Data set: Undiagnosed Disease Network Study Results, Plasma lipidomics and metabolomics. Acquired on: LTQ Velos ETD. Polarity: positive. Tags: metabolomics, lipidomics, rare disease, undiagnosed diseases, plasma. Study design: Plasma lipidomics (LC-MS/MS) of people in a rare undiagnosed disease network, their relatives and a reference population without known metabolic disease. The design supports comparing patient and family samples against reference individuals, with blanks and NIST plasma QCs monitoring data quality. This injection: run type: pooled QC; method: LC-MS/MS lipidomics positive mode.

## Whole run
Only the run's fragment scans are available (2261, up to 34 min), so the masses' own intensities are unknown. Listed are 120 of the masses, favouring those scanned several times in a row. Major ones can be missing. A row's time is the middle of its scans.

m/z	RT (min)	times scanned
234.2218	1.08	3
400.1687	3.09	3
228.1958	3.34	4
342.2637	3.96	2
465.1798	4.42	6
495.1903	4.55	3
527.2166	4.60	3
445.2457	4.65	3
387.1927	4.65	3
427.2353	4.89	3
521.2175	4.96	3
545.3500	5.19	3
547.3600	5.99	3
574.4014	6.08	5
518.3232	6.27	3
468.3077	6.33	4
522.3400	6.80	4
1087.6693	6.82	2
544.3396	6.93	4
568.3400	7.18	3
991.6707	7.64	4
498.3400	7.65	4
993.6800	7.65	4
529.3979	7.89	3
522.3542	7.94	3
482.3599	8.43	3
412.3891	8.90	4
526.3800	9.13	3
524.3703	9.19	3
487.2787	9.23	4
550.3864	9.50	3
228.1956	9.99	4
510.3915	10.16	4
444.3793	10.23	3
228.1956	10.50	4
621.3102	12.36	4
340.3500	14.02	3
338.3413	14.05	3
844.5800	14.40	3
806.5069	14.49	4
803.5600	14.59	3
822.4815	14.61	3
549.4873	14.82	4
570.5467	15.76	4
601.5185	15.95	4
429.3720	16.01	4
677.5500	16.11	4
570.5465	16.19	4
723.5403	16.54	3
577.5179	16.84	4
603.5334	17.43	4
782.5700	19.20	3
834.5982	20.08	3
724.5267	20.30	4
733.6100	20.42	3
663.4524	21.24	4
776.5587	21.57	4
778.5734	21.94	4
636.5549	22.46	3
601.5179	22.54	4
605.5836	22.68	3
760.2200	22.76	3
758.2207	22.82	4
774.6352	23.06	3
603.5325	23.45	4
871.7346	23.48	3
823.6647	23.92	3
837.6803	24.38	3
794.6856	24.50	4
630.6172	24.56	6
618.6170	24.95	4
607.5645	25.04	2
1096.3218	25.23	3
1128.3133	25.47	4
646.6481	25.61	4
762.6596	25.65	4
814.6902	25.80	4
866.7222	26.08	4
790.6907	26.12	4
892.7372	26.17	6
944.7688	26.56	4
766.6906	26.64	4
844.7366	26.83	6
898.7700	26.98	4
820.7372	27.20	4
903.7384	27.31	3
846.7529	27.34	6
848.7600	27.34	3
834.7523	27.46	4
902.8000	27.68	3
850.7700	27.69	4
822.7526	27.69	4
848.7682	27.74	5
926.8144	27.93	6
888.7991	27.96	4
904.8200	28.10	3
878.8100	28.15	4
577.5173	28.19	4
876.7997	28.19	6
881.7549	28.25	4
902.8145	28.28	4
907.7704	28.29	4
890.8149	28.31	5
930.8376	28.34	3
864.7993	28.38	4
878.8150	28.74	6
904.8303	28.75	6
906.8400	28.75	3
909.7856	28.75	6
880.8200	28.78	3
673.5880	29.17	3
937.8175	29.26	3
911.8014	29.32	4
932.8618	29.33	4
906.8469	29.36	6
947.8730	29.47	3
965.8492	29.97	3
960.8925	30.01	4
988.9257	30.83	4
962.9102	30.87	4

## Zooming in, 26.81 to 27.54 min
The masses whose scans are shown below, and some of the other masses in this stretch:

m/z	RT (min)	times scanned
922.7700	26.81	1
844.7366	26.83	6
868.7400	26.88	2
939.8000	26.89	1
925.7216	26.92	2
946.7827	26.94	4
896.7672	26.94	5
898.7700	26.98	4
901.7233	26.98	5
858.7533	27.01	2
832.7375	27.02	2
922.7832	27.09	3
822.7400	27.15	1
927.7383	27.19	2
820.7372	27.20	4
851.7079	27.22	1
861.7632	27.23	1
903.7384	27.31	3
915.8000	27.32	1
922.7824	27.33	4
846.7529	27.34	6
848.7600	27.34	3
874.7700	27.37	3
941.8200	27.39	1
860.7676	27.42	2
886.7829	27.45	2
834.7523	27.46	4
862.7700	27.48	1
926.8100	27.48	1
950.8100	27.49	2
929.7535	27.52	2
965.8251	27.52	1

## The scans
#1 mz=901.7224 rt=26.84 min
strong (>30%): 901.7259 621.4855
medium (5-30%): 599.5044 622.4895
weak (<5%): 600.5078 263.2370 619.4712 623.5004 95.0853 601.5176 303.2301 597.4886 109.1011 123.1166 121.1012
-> Assigned ions: 599.5044 C39H67O4+, 263.2370 C18H31O+. Tentative composition C57H98NaO6+.

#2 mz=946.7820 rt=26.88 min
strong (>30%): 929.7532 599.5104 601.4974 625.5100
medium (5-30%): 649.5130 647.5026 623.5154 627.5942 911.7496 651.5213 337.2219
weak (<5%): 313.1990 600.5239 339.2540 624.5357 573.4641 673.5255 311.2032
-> Assigned ions: 911.7496 C61H99O5+, 647.5026 C43H67O4+, 601.4974 C42H65O2+. Tentative composition C61H104NO6+.

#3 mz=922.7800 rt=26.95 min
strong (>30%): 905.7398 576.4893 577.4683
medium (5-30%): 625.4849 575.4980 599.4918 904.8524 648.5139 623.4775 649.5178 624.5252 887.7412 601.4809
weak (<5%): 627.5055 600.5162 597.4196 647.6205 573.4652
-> Tentative composition C59H104NO6+. This scan alone may not settle the call.

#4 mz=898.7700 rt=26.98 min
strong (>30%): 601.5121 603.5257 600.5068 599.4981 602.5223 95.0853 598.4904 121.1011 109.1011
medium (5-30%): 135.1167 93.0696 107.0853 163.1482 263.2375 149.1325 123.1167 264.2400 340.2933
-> Low-mass fragments fit 135.1167 C10H15+, 121.1011 C9H13+, 109.1011 C8H13+, 95.0853 C7H11+, 93.0696 C7H9+.

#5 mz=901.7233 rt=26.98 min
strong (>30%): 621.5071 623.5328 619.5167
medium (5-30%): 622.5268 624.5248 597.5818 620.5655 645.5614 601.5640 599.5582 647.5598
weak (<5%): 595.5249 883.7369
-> Tentative composition C57H98NaO6+. This scan alone may not settle the call.

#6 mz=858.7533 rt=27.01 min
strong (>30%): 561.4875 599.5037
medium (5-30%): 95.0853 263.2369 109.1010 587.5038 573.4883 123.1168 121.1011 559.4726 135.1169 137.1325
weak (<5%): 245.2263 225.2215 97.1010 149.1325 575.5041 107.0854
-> Fragments: 599.5037 C39H67O4+, 587.5038 C38H67O4+, 561.4875 C36H65O4+, 263.2369 C18H31O+, 109.1010 C8H13+, 95.0853 C7H11+. Lipid: TG 51:4 (C54H96O6, [M+NH4]+). Sum composition; the individual chains are not resolved.

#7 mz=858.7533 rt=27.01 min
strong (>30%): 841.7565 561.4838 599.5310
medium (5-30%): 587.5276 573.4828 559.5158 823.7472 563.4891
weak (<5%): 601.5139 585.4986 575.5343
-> The ion is C54H100NO6+.

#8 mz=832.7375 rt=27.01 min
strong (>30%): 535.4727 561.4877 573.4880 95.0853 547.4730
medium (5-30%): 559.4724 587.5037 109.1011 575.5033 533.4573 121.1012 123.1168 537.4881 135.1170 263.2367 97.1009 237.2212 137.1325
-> Assigned product ions: 573.4880 C37H65O4+, 561.4877 C36H65O4+, 559.4724 C36H63O4+, 547.4730 C35H63O4+, 535.4727 C34H63O4+, 95.0853 C7H11+. triacylglycerol; TG 49:3; C52H94O6; [M+NH4]+.

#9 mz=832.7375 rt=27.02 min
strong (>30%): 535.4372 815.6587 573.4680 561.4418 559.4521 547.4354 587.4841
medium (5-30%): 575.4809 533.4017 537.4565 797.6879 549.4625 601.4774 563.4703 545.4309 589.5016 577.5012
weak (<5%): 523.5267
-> Tentative composition C52H98NO6+.

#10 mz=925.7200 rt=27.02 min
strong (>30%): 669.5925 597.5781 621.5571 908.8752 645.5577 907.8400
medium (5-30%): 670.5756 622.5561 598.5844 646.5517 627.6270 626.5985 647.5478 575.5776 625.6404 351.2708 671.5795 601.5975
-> Likely formula C59H98O6 ([M+Na]+, ion C59H98NaO6+). Class: Glycerolipids. This scan alone may not settle the call.

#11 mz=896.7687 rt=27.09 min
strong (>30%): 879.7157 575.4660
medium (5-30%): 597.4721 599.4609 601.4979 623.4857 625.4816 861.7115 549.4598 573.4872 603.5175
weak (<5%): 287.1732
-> Fragment formulas: 625.4816 C40H65O5+, 575.4660 C36H63O5+, 573.4872 C37H65O4+. The ion is C57H102NO6+.

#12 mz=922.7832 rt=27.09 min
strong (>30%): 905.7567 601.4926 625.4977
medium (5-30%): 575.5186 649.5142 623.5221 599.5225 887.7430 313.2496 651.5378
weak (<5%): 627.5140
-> Fragments: 905.7567 C59H101O6+, 623.5221 C38H71O6+, 599.5225 C36H71O6+, 575.5186 C41H67O+. Likely formula C59H100O6 ([M+NH4]+, ion C59H104NO6+). Class: Glycerolipids.

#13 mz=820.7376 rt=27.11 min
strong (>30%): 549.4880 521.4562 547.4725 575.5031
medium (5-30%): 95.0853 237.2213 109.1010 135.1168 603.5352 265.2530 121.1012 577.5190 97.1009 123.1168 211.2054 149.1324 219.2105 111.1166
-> Fragments: 549.4880 C35H65O4+, 521.4562 C33H61O4+. Level 3: TG 48:2 | C51H94O6 | [M+NH4]+.

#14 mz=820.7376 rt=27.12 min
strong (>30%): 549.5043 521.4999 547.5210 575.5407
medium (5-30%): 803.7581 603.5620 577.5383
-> The ion is C51H98NO6+. This scan alone may not settle the call.

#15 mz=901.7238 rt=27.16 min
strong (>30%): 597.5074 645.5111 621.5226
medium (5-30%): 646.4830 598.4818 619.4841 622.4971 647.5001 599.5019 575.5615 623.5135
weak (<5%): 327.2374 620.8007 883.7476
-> Likely formula C57H98O6 ([M+Na]+, ion C57H98NaO6+). Class: Glycerolipids. This scan alone may not settle the call.

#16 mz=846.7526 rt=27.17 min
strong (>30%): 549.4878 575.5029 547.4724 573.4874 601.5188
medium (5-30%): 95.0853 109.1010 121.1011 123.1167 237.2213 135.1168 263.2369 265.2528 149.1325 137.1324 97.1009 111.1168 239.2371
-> Fragment formulas: 575.5029 C37H67O4+, 549.4878 C35H65O4+. [M+NH4]+ of TG 50:3, C53H96O6 (rule-based lipid annotation). Only the total of carbons and double bonds is known.

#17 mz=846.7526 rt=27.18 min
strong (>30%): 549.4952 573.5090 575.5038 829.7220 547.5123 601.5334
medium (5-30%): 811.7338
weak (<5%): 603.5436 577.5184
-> Tentative composition C53H100NO6+. This scan alone may not settle the call.

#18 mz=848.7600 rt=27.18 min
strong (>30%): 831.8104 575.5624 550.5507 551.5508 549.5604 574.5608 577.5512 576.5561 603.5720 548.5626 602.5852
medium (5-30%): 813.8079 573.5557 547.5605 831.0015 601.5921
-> The ion is C53H100NO6+. The selected precursor is its M+2 isotope peak.

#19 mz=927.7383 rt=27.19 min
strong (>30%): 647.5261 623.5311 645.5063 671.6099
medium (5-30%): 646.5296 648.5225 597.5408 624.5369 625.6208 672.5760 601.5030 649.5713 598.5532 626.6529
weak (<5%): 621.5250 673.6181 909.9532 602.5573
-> Tentative composition C59H100NaO6+.

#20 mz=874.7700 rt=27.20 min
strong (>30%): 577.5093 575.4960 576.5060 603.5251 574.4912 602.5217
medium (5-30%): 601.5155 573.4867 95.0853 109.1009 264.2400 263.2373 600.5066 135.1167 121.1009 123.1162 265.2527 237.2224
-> Low-mass fragments fit 135.1167 C10H15+, 123.1162 C9H15+, 121.1009 C9H13+, 109.1009 C8H13+, 95.0853 C7H11+.

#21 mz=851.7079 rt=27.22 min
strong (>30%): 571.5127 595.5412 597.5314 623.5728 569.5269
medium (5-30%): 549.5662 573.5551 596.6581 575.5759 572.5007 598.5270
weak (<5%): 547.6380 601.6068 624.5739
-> Tentative composition C53H96NaO6+. This scan alone may not settle the call.

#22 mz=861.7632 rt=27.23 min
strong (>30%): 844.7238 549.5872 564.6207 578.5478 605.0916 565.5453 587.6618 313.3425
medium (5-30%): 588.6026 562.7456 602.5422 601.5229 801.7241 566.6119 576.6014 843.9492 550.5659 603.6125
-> Tentative composition C53H101N2O6+. Another ion of the same compound would help confirm this.

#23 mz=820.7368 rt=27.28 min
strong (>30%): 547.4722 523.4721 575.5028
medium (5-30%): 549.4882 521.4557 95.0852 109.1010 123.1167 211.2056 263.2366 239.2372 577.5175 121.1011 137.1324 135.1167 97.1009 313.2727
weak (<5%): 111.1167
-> Level 3: TG 48:2 | C51H94O6 | [M+NH4]+.

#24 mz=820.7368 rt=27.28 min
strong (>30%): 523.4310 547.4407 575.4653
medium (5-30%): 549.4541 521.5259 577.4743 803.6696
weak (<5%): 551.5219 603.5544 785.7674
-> Tentative composition C51H98NO6+.

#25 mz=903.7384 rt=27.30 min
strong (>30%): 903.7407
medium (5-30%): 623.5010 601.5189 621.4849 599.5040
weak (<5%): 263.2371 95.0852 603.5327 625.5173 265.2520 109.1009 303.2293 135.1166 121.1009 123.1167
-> Peaks explained: 621.4849 C39H66NaO4+, 601.5189 C39H69O4+, 599.5040 C39H67O4+, 263.2371 C18H31O+. Likely formula C57H100O6 ([M+Na]+, ion C57H100NaO6+). Class: Glycerolipids.

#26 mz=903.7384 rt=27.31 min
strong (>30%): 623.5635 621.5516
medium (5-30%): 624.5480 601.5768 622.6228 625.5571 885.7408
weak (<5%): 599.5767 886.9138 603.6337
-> The ion is C57H100NaO6+. This scan alone may not settle the call.

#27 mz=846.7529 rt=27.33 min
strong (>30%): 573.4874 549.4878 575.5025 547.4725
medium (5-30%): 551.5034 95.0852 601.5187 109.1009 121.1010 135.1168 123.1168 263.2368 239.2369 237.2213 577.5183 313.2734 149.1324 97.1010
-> Peaks explained: 575.5025 C37H67O4+, 573.4874 C37H65O4+, 549.4878 C35H65O4+, 547.4725 C35H63O4+. Level 3: TG 50:3 | C53H96O6 | [M+NH4]+.

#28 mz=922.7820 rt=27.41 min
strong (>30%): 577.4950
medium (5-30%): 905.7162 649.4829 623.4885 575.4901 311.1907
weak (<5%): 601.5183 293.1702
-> Tentative composition C59H104NO6+. This scan alone may not settle the call.

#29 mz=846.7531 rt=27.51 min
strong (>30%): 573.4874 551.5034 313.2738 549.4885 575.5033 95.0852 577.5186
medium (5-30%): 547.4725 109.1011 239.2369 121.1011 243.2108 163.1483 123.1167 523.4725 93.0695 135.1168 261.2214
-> Assigned product ions: 573.4874 C37H65O4+, 551.5034 C35H67O4+. Level 3: TG 50:3 | C53H96O6 | [M+NH4]+.

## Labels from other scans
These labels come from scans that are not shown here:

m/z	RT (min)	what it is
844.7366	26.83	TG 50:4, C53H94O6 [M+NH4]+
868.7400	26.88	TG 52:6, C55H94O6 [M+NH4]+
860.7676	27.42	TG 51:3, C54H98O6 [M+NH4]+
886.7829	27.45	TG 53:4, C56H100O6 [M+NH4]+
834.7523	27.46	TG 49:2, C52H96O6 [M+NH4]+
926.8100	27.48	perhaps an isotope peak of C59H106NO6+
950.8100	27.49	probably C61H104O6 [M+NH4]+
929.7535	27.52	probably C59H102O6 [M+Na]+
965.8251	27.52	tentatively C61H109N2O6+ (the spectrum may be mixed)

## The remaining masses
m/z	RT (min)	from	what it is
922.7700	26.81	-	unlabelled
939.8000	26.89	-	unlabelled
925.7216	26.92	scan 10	probably C59H98O6 [M+Na]+
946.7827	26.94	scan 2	tentatively C61H104NO6+
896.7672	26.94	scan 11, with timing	probably [M+NH4]+ of the molecule that gives 901.7233 (C57H98O6)
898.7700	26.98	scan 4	unlabelled
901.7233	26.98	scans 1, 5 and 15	probably C57H98O6 [M+Na]+
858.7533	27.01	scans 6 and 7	TG 51:4, C54H96O6 [M+NH4]+
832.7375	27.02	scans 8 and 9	TG 49:3, C52H94O6 [M+NH4]+
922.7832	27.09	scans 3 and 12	probably C59H100O6 [M+NH4]+
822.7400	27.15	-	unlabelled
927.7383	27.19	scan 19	tentatively C59H100NaO6+
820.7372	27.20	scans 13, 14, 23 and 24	TG 48:2, C51H94O6 [M+NH4]+
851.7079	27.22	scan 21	tentatively C53H96NaO6+
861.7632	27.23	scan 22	tentatively C53H101N2O6+
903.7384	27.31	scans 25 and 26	probably C57H100O6 [M+Na]+
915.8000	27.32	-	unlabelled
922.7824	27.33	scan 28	tentatively C59H104NO6+
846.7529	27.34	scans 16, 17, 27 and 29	TG 50:3, C53H96O6 [M+NH4]+
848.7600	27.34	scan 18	perhaps an isotope peak of C53H100NO6+
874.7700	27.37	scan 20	unlabelled
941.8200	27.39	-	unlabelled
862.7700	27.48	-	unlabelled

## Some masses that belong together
- At 26.98 min, 2 masses probably come from one molecule, C57H98O6: 901.7233 [M+Na]+ and 896.7672 [M+NH4]+.